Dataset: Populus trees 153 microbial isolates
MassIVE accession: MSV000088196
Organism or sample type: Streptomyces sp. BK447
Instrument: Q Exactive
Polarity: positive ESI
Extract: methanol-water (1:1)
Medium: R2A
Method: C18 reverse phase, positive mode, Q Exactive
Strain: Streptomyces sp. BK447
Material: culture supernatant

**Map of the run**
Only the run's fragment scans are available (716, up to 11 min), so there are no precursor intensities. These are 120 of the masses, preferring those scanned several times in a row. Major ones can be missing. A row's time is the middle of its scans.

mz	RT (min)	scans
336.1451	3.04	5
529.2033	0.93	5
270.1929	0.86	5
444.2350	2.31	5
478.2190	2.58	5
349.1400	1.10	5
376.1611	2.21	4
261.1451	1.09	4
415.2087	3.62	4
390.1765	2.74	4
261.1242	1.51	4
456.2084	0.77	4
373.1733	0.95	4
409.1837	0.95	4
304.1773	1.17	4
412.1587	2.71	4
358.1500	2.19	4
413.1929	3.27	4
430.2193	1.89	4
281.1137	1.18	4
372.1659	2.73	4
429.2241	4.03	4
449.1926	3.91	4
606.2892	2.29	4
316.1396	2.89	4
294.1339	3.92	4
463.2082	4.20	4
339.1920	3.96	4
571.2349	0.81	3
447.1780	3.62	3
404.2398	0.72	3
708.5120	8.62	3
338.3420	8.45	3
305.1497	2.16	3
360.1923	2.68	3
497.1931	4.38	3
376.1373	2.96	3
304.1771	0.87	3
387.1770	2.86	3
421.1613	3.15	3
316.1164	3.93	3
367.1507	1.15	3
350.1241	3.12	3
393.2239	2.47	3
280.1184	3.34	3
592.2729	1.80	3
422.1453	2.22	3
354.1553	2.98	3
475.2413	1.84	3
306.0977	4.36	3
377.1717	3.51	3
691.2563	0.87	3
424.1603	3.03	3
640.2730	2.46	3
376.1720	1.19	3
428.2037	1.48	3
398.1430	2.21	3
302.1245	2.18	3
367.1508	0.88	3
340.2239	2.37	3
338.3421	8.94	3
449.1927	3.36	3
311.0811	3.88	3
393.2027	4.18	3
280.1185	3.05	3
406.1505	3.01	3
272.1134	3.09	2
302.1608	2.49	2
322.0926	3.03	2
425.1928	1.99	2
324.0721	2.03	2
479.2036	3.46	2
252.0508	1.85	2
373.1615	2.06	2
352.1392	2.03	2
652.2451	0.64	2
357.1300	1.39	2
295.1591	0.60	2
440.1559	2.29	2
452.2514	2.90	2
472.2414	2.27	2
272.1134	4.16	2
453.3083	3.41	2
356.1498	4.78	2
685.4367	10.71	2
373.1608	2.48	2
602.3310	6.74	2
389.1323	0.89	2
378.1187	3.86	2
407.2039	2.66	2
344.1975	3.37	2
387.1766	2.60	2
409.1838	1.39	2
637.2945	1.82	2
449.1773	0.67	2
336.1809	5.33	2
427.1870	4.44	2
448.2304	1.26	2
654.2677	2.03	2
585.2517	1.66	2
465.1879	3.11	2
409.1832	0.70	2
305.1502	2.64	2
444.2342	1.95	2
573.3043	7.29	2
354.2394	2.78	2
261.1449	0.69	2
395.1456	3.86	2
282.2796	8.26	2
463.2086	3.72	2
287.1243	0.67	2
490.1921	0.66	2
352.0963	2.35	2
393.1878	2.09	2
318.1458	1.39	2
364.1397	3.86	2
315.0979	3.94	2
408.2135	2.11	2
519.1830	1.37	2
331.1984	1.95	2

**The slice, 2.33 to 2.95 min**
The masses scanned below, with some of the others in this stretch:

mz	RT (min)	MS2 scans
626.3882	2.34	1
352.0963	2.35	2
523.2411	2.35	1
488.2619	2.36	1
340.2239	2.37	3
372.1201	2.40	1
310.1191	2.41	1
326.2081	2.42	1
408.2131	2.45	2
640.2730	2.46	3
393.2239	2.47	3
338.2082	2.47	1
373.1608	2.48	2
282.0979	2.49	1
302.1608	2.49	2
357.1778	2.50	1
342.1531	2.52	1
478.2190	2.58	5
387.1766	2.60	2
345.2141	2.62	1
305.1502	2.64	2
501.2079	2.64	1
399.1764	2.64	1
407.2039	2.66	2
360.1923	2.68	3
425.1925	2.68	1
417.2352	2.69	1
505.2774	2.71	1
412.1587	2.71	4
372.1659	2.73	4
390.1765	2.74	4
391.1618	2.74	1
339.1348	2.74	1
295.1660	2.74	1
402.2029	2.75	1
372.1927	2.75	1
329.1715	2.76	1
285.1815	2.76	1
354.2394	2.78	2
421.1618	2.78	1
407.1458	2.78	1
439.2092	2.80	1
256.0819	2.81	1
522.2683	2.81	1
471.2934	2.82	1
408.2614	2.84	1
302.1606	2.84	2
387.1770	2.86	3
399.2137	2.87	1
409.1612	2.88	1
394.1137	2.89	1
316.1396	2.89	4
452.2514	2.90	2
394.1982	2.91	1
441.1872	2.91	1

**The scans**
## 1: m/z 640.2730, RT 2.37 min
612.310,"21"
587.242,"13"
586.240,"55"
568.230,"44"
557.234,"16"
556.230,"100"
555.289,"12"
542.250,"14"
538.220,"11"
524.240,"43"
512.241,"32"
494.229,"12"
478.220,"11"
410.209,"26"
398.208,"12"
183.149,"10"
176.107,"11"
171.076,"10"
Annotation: Ion formula probably C28H40N5O12+. What was isolated is the M+2 isotope of that ion.

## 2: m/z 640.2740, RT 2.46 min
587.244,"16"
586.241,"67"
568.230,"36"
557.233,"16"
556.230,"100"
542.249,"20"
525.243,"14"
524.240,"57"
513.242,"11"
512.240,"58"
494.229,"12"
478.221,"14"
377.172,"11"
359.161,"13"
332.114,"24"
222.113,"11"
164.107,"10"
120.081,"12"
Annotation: Ion formula probably C28H40N5O12+. What was isolated is the M+2 isotope of that ion.

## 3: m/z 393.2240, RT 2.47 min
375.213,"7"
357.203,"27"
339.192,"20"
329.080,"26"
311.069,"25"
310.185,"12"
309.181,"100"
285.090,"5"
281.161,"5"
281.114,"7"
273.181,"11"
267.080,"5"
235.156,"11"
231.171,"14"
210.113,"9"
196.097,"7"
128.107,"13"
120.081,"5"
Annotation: Ion formula probably C17H33N2O8+.
Fragment ions:
  m/z 375.213 C17H31N2O7+
  m/z 357.203 C17H29N2O6+
  m/z 339.192 C17H27N2O5+
  m/z 309.181 C16H25N2O4+
  m/z 273.181 C13H25N2O4+
  m/z 231.171 C11H23N2O3+
  m/z 210.113 C11H16NO3+
  m/z 196.097 C10H14NO3+
  m/z 128.107 C7H14NO+

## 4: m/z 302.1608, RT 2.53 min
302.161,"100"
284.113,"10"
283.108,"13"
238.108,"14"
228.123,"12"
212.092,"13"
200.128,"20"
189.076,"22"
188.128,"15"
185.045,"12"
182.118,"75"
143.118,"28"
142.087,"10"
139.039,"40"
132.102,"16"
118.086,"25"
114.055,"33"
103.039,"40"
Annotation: Ion formula probably C14H24NO6+.
Fragment ions:
  m/z 302.161 C14H24NO6+ (precursor)
  m/z 238.108 C12H16NO4+
  m/z 228.123 C11H18NO4+
  m/z 212.092 C10H14NO4+
  m/z 200.128 C10H18NO3+
  m/z 189.076 C8H13O5+
  m/z 188.128 C9H18NO3+
  m/z 185.045 C8H9O5+
  m/z 182.118 C10H16NO2+
  m/z 142.087 C7H12NO2+
  m/z 139.039 C7H7O3+
  m/z 132.102 C6H14NO2+
  m/z 118.086 C5H12NO2+
  m/z 114.055 C5H8NO2+
  m/z 103.039 C4H7O3+

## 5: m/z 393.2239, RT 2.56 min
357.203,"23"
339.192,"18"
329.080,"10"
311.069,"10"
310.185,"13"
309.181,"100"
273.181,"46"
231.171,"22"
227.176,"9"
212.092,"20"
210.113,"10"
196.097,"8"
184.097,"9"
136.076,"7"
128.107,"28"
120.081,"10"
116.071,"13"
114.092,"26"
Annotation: Ion formula probably C17H33N2O8+. This scan alone may not settle the call.
Fragment ions:
  m/z 357.203 C17H29N2O6+
  m/z 339.192 C17H27N2O5+
  m/z 309.181 C16H25N2O4+
  m/z 273.181 C13H25N2O4+
  m/z 231.171 C11H23N2O3+
  m/z 227.176 C12H23N2O2+
  m/z 212.092 C10H14NO4+
  m/z 210.113 C11H16NO3+
  m/z 196.097 C10H14NO3+
  m/z 184.097 C9H14NO3+
  m/z 136.076 C8H10NO+
  m/z 128.107 C7H14NO+
  m/z 116.071 C5H10NO2+
  m/z 114.092 C6H12NO+

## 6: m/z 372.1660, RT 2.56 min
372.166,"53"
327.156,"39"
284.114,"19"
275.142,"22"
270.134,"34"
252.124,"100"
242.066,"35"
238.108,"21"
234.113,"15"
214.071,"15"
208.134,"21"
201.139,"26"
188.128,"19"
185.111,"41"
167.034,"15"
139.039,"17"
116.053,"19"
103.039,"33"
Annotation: Ion C17H26NO8+, likely [M+H]+ of C17H25NO8; structure open. This scan alone may not settle the call.
Fragment ions:
  m/z 372.166 C17H26NO8+ (precursor)
  m/z 284.114 C13H18NO6+
  m/z 270.134 C13H20NO5+
  m/z 252.124 C13H18NO4+
  m/z 242.066 C10H12NO6+
  m/z 238.108 C12H16NO4+
  m/z 234.113 C13H16NO3+
  m/z 214.071 C9H12NO5+
  m/z 208.134 C12H18NO2+
  m/z 188.128 C9H18NO3+
  m/z 167.034 C8H7O4+
  m/z 139.039 C7H7O3+
  m/z 103.039 C4H7O3+

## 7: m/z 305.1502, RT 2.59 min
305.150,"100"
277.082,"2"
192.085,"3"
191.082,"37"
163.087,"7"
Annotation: Ion C16H21N2O4+, likely [M+H]+ of C16H20N2O4; structure open. This scan alone may not settle the call.
Fragment ions:
  m/z 305.150 C16H21N2O4+ (precursor)
  m/z 191.082 C10H11N2O2+
  m/z 163.087 C9H11N2O+

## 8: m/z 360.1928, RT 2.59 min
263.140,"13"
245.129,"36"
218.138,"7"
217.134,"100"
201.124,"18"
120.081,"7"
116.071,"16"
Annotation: Likely Pro-Phe-Pro, O=C(NC(Cc1ccccc1)C(=O)N1CCCC1C(=O)O)C1CCCN1 or a close isomer (C19H25N3O4, [M+H]+). Class: Polypeptides.
Fragment ions:
  m/z 263.140 C14H19N2O3+
  m/z 245.129 C14H17N2O2+
  m/z 217.134 C13H17N2O+
  m/z 201.124 C9H17N2O3+
  m/z 116.071 C5H10NO2+

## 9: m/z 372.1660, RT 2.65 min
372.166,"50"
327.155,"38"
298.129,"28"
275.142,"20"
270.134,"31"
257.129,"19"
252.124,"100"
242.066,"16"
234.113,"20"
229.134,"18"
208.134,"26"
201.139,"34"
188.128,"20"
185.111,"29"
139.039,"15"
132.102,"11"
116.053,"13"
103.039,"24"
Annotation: Ion C17H26NO8+, likely [M+H]+ of C17H25NO8; structure open. This scan alone may not settle the call.
Fragment ions:
  m/z 372.166 C17H26NO8+ (precursor)
  m/z 298.129 C14H20NO6+
  m/z 270.134 C13H20NO5+
  m/z 252.124 C13H18NO4+
  m/z 242.066 C10H12NO6+
  m/z 234.113 C13H16NO3+
  m/z 208.134 C12H18NO2+
  m/z 188.128 C9H18NO3+
  m/z 139.039 C7H7O3+
  m/z 132.102 C6H14NO2+
  m/z 103.039 C4H7O3+

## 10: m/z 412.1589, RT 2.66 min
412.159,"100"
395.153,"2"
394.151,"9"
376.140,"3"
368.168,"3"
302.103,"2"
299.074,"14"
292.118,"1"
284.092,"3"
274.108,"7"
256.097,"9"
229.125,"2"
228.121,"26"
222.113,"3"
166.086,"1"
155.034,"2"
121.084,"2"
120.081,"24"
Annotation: Ion formula probably C19H26NO9+. This scan alone may not settle the call.

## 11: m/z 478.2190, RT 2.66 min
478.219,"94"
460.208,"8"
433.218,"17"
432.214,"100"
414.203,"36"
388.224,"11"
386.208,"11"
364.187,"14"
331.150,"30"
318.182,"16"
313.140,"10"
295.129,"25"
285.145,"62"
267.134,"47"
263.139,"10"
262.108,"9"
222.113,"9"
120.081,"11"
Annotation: Ion C23H32N3O8+, likely [M+H]+ of C23H31N3O8; structure open.
Fragment ions:
  m/z 478.219 C23H32N3O8+ (precursor)
  m/z 460.208 C23H30N3O7+
  m/z 432.214 C22H30N3O6+
  m/z 414.203 C22H28N3O5+
  m/z 388.224 C21H30N3O4+
  m/z 386.208 C21H28N3O4+
  m/z 364.187 C18H26N3O5+
  m/z 331.150 C14H23N2O7+
  m/z 318.182 C17H24N3O3+
  m/z 313.140 C14H21N2O6+
  m/z 295.129 C14H19N2O5+
  m/z 285.145 C13H21N2O5+
  m/z 267.134 C13H19N2O4+
  m/z 263.139 C14H19N2O3+
  m/z 262.108 C14H16NO4+
  m/z 222.113 C12H16NO3+

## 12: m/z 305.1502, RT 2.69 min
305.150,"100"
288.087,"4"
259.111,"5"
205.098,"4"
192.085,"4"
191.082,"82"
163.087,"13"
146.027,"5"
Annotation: Ion C16H21N2O4+, likely [M+H]+ of C16H20N2O4; structure open. This scan alone may not settle the call.
Fragment ions:
  m/z 305.150 C16H21N2O4+ (precursor)
  m/z 205.098 C11H13N2O2+
  m/z 191.082 C10H11N2O2+
  m/z 163.087 C9H11N2O+

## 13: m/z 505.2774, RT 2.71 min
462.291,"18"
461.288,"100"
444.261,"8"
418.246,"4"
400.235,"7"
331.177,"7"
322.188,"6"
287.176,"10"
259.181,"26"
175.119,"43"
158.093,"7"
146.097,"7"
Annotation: Ion C24H37N6O6+, likely [M+H]+ of C24H36N6O6; structure open.
Fragment ions:
  m/z 461.288 C23H37N6O4+
  m/z 444.261 C23H34N5O4+
  m/z 418.246 C21H32N5O4+
  m/z 400.235 C21H30N5O3+
  m/z 331.177 C17H23N4O3+
  m/z 322.188 C15H24N5O3+
  m/z 287.176 C17H23N2O2+
  m/z 259.181 C16H23N2O+
  m/z 175.119 C6H15N4O2+
  m/z 158.093 C6H12N3O2+
  m/z 146.097 C10H12N+

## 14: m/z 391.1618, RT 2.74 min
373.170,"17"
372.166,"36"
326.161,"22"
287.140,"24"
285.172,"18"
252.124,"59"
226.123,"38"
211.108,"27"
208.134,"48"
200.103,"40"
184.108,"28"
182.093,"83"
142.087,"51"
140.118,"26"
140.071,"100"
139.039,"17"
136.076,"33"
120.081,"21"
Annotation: Ion C18H23N4O6+, likely [M+H]+ of C18H22N4O6; structure open.
Fragment ions:
  m/z 287.140 C16H19N2O3+
  m/z 285.172 C16H21N4O+
  m/z 252.124 C13H18NO4+
  m/z 226.123 C15H16NO+
  m/z 211.108 C10H15N2O3+
  m/z 208.134 C12H18NO2+
  m/z 200.103 C8H14N3O3+
  m/z 184.108 C8H14N3O2+
  m/z 182.093 C8H12N3O2+
  m/z 142.087 C7H12NO2+
  m/z 140.118 C7H14N3+
  m/z 140.071 C7H10NO2+
  m/z 139.039 C7H7O3+
  m/z 136.076 C8H10NO+

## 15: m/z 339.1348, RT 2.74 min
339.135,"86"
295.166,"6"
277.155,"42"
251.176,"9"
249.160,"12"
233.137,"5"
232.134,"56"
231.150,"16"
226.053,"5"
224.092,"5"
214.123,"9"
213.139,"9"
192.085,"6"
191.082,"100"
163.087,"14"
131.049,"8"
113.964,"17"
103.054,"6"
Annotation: Ion formula probably C19H19N2O4+. This scan alone may not settle the call.

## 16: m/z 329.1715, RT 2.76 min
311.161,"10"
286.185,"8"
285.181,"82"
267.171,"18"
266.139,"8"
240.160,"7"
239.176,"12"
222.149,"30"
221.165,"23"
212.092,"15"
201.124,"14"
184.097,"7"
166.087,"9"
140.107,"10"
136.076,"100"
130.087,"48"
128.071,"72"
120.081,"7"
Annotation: Ion C15H25N2O6+, likely [M+H]+ of C15H24N2O6; structure open.
Fragment ions:
  m/z 311.161 C15H23N2O5+
  m/z 285.181 C14H25N2O4+
  m/z 267.171 C14H23N2O3+
  m/z 266.139 C14H20NO4+
  m/z 240.160 C13H22NO3+
  m/z 239.176 C13H23N2O2+
  m/z 222.149 C13H20NO2+
  m/z 221.165 C13H21N2O+
  m/z 212.092 C10H14NO4+
  m/z 201.124 C9H17N2O3+
  m/z 184.097 C9H14NO3+
  m/z 166.087 C9H12NO2+
  m/z 140.107 C8H14NO+
  m/z 136.076 C8H10NO+
  m/z 130.087 C6H12NO2+
  m/z 128.071 C6H10NO2+

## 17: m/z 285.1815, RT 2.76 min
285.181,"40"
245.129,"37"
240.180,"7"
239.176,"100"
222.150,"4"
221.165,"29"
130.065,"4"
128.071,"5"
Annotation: Ion C14H25N2O4+, likely [M+H]+ of C14H24N2O4; structure open.
Fragment ions:
  m/z 285.181 C14H25N2O4+ (precursor)
  m/z 239.176 C13H23N2O2+
  m/z 222.150 C13H20NO2+
  m/z 221.165 C13H21N2O+
  m/z 130.065 C9H8N+
  m/z 128.071 C6H10NO2+

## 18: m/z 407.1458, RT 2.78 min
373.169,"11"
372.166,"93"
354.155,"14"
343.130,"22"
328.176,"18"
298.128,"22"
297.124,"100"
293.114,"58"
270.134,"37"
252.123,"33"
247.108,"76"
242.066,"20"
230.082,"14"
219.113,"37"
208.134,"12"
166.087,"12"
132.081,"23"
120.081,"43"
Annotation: Ion C19H23N2O8+, likely [M+H]+ of C19H22N2O8; structure open.
Fragment ions:
  m/z 343.130 C18H19N2O5+
  m/z 297.124 C17H17N2O3+
  m/z 293.114 C14H17N2O5+
  m/z 270.134 C13H20NO5+
  m/z 252.123 C13H18NO4+
  m/z 247.108 C13H15N2O3+
  m/z 242.066 C10H12NO6+
  m/z 230.082 C13H12NO3+
  m/z 219.113 C12H15N2O2+
  m/z 208.134 C12H18NO2+
  m/z 166.087 C9H12NO2+
  m/z 132.081 C9H10N+

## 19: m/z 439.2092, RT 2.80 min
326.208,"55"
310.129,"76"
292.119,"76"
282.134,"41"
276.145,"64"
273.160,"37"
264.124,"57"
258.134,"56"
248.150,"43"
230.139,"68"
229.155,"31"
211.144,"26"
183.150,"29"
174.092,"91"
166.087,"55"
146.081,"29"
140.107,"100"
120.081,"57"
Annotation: Fragments with one fitting formula: 166.087 C9H12NO2+, 146.081 C6H12NO3+, 140.107 C8H14NO+. No confident formula. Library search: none.

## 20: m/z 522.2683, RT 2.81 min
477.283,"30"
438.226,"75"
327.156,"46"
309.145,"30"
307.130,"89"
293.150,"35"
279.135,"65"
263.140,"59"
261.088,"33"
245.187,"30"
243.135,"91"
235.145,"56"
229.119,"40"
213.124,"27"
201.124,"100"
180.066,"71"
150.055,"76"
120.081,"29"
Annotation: No confident formula. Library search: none.

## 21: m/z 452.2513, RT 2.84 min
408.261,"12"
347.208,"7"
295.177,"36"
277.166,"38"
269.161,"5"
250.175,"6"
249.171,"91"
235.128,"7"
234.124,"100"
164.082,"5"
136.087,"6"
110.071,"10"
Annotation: Ion formula probably C21H34N5O6+.
Fragment ions:
  m/z 408.261 C20H34N5O4+
  m/z 347.208 C18H27N4O3+
  m/z 295.177 C14H23N4O3+
  m/z 277.166 C14H21N4O2+
  m/z 269.161 C12H21N4O3+
  m/z 249.171 C13H21N4O+
  m/z 234.124 C12H16N3O2+
  m/z 164.082 C8H10N3O+
  m/z 136.087 C7H10N3+
  m/z 110.071 C5H8N3+

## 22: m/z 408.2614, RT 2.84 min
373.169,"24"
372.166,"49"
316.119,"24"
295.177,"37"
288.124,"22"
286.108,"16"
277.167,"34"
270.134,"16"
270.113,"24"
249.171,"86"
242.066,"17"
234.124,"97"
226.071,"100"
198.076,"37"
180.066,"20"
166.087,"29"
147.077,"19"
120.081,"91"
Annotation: Ion C20H34N5O4+, likely [M+H]+ of C20H33N5O4; structure open. This scan alone may not settle the call.
Fragment ions:
  m/z 295.177 C14H23N4O3+
  m/z 277.167 C14H21N4O2+
  m/z 249.171 C13H21N4O+
  m/z 234.124 C12H16N3O2+
  m/z 198.076 C9H12NO4+
  m/z 180.066 C9H10NO3+
  m/z 166.087 C9H12NO2+
  m/z 147.077 C5H11N2O3+

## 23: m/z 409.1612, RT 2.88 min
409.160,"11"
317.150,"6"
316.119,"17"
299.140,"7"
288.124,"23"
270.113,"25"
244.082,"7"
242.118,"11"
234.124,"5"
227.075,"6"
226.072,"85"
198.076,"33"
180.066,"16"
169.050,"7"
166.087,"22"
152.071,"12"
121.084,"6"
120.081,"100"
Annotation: [M+H]+ of C19H24N2O8; a weak lead is O=C(O)CCCC(=O)NC(CCC(=O)O)C(=O)NC(Cc1ccccc1)C(=O)O or something close to it.
Fragment ions:
  m/z 409.160 C19H25N2O8+ (precursor)
  m/z 317.150 C17H21N2O4+
  m/z 316.119 C17H18NO5+
  m/z 299.140 C17H19N2O3+
  m/z 288.124 C16H18NO4+
  m/z 270.113 C16H16NO3+
  m/z 244.082 C10H14NO6+
  m/z 242.118 C15H16NO2+
  m/z 226.072 C10H12NO5+
  m/z 198.076 C9H12NO4+
  m/z 180.066 C9H10NO3+
  m/z 169.050 C8H9O4+
  m/z 166.087 C9H12NO2+
  m/z 152.071 C8H10NO2+

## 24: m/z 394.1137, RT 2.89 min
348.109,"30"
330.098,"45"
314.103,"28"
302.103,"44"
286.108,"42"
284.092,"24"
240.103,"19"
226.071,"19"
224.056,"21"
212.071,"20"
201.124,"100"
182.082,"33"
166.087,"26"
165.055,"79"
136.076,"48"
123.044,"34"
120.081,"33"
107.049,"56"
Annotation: Ion C18H20NO9+, likely [M+H]+ of C18H19NO9; structure open.
Fragment ions:
  m/z 348.109 C17H18NO7+
  m/z 330.098 C17H16NO6+
  m/z 314.103 C17H16NO5+
  m/z 302.103 C16H16NO5+
  m/z 286.108 C16H16NO4+
  m/z 284.092 C16H14NO4+
  m/z 240.103 C15H14NO2+
  m/z 226.071 C10H12NO5+
  m/z 224.056 C10H10NO5+
  m/z 212.071 C13H10NO2+
  m/z 182.082 C9H12NO3+
  m/z 166.087 C9H12NO2+
  m/z 165.055 C9H9O3+
  m/z 136.076 C8H10NO+
  m/z 123.044 C7H7O2+
  m/z 107.049 C7H7O+

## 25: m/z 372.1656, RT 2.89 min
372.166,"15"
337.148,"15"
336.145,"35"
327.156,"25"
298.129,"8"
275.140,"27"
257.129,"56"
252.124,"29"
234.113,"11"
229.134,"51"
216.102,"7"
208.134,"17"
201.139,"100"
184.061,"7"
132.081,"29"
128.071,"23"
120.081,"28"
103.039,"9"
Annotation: Ion formula C17H26NO8+; adduct and structure open. This scan alone may not settle the call. Some main peaks are unassigned, so the spectrum may be mixed.

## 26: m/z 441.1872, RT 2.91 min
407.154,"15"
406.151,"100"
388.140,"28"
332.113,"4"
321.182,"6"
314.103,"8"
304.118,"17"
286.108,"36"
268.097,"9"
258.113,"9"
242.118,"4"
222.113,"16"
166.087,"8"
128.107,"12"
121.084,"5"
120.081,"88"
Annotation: Ion formula probably C20H29N2O9+.
Fragment ions:
  m/z 406.151 C20H24NO8+
  m/z 388.140 C20H22NO7+
  m/z 332.113 C17H18NO6+
  m/z 321.182 C17H25N2O4+
  m/z 314.103 C17H16NO5+
  m/z 304.118 C16H18NO5+
  m/z 258.113 C15H16NO3+
  m/z 242.118 C15H16NO2+
  m/z 222.113 C12H16NO3+
  m/z 166.087 C9H12NO2+
  m/z 128.107 C7H14NO+

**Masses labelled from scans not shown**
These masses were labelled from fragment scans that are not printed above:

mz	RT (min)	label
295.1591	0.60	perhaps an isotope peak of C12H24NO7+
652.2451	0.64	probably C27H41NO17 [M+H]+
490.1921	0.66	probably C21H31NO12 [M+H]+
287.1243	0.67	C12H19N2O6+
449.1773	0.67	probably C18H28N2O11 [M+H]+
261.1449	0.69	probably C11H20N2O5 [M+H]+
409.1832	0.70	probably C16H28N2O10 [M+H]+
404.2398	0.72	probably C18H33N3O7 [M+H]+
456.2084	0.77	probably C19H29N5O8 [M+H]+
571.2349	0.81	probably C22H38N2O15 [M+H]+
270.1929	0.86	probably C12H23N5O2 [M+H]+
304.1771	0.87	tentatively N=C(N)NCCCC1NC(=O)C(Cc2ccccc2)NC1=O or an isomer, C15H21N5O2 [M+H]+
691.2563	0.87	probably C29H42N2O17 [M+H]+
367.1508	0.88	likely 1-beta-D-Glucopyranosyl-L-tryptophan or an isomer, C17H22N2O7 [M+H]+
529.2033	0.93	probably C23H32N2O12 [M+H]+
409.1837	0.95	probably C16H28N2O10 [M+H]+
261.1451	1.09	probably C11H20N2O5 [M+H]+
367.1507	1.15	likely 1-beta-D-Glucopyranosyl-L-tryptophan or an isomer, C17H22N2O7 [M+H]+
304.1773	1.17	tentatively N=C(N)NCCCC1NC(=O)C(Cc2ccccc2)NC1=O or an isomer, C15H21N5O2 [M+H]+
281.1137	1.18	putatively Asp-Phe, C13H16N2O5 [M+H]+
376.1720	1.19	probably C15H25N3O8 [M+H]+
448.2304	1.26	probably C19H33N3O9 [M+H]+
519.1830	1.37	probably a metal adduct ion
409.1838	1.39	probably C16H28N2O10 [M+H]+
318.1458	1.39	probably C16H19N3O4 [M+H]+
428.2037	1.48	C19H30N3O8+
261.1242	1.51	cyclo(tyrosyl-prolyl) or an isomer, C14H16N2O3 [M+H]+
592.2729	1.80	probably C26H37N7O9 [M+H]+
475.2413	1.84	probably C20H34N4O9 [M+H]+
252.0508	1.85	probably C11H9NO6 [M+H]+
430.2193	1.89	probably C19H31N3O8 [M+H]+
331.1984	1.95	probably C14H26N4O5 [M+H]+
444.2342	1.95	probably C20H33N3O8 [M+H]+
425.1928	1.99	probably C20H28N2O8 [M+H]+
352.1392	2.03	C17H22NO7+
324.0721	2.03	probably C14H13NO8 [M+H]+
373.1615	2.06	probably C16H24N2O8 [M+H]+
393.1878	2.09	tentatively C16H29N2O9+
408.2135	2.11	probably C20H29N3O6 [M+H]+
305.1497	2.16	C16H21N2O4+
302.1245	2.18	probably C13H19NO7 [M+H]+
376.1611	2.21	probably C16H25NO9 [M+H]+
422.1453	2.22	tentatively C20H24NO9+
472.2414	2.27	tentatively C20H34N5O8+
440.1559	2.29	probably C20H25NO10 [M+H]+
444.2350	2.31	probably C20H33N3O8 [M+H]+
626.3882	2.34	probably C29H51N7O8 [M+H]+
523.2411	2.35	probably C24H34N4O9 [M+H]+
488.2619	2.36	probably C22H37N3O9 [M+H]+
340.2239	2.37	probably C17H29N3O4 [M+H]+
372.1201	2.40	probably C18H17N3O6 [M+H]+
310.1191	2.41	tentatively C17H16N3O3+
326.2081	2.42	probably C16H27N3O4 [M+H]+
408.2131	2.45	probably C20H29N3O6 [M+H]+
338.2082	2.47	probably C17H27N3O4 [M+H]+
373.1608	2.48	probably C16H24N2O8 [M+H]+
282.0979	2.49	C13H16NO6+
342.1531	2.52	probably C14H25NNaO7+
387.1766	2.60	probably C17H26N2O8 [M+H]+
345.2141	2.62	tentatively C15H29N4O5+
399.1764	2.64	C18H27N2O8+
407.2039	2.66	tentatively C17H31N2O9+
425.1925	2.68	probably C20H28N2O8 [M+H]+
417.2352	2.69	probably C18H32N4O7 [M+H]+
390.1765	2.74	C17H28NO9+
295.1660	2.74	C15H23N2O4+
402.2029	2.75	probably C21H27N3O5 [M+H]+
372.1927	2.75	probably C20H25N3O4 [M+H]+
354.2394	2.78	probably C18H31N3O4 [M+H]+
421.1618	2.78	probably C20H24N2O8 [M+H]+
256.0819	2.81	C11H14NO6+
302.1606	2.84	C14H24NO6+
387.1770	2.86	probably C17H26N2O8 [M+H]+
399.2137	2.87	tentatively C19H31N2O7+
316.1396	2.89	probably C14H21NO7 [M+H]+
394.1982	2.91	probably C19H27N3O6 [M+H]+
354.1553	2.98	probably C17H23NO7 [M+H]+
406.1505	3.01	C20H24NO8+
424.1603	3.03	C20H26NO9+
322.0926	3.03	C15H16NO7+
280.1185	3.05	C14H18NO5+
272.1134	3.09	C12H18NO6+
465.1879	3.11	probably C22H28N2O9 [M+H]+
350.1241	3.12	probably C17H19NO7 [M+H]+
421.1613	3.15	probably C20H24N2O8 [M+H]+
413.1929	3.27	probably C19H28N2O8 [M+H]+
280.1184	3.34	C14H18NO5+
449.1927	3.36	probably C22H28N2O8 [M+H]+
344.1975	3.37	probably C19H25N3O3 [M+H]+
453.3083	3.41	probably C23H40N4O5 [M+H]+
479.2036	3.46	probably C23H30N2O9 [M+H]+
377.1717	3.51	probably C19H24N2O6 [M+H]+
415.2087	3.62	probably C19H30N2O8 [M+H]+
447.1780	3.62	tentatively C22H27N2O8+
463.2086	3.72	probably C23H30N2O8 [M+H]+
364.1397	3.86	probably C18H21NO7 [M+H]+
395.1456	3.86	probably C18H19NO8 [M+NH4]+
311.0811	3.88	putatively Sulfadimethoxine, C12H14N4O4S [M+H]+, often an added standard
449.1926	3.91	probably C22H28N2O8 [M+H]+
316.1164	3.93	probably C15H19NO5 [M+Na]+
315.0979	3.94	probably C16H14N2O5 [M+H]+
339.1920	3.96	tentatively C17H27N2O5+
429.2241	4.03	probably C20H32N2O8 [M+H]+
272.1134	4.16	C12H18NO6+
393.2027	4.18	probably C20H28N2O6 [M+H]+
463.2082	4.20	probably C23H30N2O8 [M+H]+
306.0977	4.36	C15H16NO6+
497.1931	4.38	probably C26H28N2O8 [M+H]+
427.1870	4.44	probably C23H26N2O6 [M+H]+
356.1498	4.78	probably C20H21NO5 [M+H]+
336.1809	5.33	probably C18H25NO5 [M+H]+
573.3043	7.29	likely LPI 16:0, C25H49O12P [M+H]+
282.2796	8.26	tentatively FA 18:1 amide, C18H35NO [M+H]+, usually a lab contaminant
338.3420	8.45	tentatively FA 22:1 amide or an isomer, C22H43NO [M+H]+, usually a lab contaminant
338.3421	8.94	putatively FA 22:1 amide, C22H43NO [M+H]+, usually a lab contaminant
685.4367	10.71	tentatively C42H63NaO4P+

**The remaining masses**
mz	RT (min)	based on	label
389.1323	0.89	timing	probably [M+Na]+ of the molecule that gives 367.1508 (likely 1-beta-D-Glucopyranosyl-L-tryptophan or an isomer)
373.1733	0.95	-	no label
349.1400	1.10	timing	probably [M+H-H2O]+ of the molecule that gives 367.1507 (likely 1-beta-D-Glucopyranosyl-L-tryptophan or an isomer)
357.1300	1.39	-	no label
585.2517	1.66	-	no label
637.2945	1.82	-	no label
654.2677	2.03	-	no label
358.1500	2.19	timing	probably [M+H-H2O]+ of the molecule that gives 376.1611 (C16H25NO9)
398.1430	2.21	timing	probably [M+Na]+ of the molecule that gives 376.1611 (C16H25NO9)
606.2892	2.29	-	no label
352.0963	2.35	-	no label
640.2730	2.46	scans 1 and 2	perhaps an isotope peak of C28H40N5O12+
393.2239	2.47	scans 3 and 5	tentatively C17H33N2O8+
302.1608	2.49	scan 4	tentatively C14H24NO6+
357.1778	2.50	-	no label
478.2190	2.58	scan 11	probably C23H31N3O8 [M+H]+
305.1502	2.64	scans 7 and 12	probably C16H20N2O4 [M+H]+
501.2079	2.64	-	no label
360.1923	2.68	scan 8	likely Pro-Phe-Pro or an isomer, C19H25N3O4 [M+H]+
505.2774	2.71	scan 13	probably C24H36N6O6 [M+H]+
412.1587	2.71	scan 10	tentatively C19H26NO9+
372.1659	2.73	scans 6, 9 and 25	probably C17H25NO8 [M+H]+
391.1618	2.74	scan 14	probably C18H22N4O6 [M+H]+
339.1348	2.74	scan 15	tentatively C19H19N2O4+
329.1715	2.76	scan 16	probably C15H24N2O6 [M+H]+
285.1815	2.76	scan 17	probably C14H24N2O4 [M+H]+
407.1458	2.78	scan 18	probably C19H22N2O8 [M+H]+
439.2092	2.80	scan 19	no label
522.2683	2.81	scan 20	no label
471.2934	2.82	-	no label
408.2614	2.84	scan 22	probably C20H33N5O4 [M+H]+
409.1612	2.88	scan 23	tentatively O=C(O)CCCC(=O)NC(CCC(=O)O)C(=O)NC(Cc1ccccc1)C(=O)O or an isomer, C19H24N2O8 [M+H]+
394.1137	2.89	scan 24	probably C18H19NO9 [M+H]+
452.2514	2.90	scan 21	tentatively C21H34N5O6+
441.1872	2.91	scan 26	tentatively C20H29N2O9+
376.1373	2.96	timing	probably [M+Na]+ of the molecule that gives 354.1553 (C17H23NO7)
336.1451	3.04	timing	probably [M+H-H2O]+ of the molecule that gives 354.1553 (C17H23NO7)
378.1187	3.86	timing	probably [M+H]+ of the molecule that gives 395.1456 (C18H19NO8)
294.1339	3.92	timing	probably [M+H]+ of the molecule that gives 316.1164 (C15H19NO5)
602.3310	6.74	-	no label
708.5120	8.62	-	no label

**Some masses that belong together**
- At 0.88 min, 2 masses probably come from one molecule, likely 1-beta-D-Glucopyranosyl-L-tryptophan or an isomer (C17H22N2O7): 367.1508 [M+H]+ and 389.1323 [M+Na]+.
- At 1.15 min, 2 masses probably come from one molecule, likely 1-beta-D-Glucopyranosyl-L-tryptophan or an isomer (C17H22N2O7): 367.1507 [M+H]+ and 349.1400 [M+H-H2O]+.
- At 2.21 min, 3 masses probably come from one molecule, C16H25NO9: 376.1611 [M+H]+, 398.1430 [M+Na]+ and 358.1500 [M+H-H2O]+.
- At 2.98 min, 3 masses probably come from one molecule, C17H23NO7: 354.1553 [M+H]+, 376.1373 [M+Na]+ and 336.1451 [M+H-H2O]+.
- At 3.86 min, 2 masses probably come from one molecule, C18H19NO8: 395.1456 [M+NH4]+ and 378.1187 [M+H]+.
- At 3.93 min, 2 masses probably come from one molecule, C15H19NO5: 316.1164 [M+Na]+ and 294.1339 [M+H]+.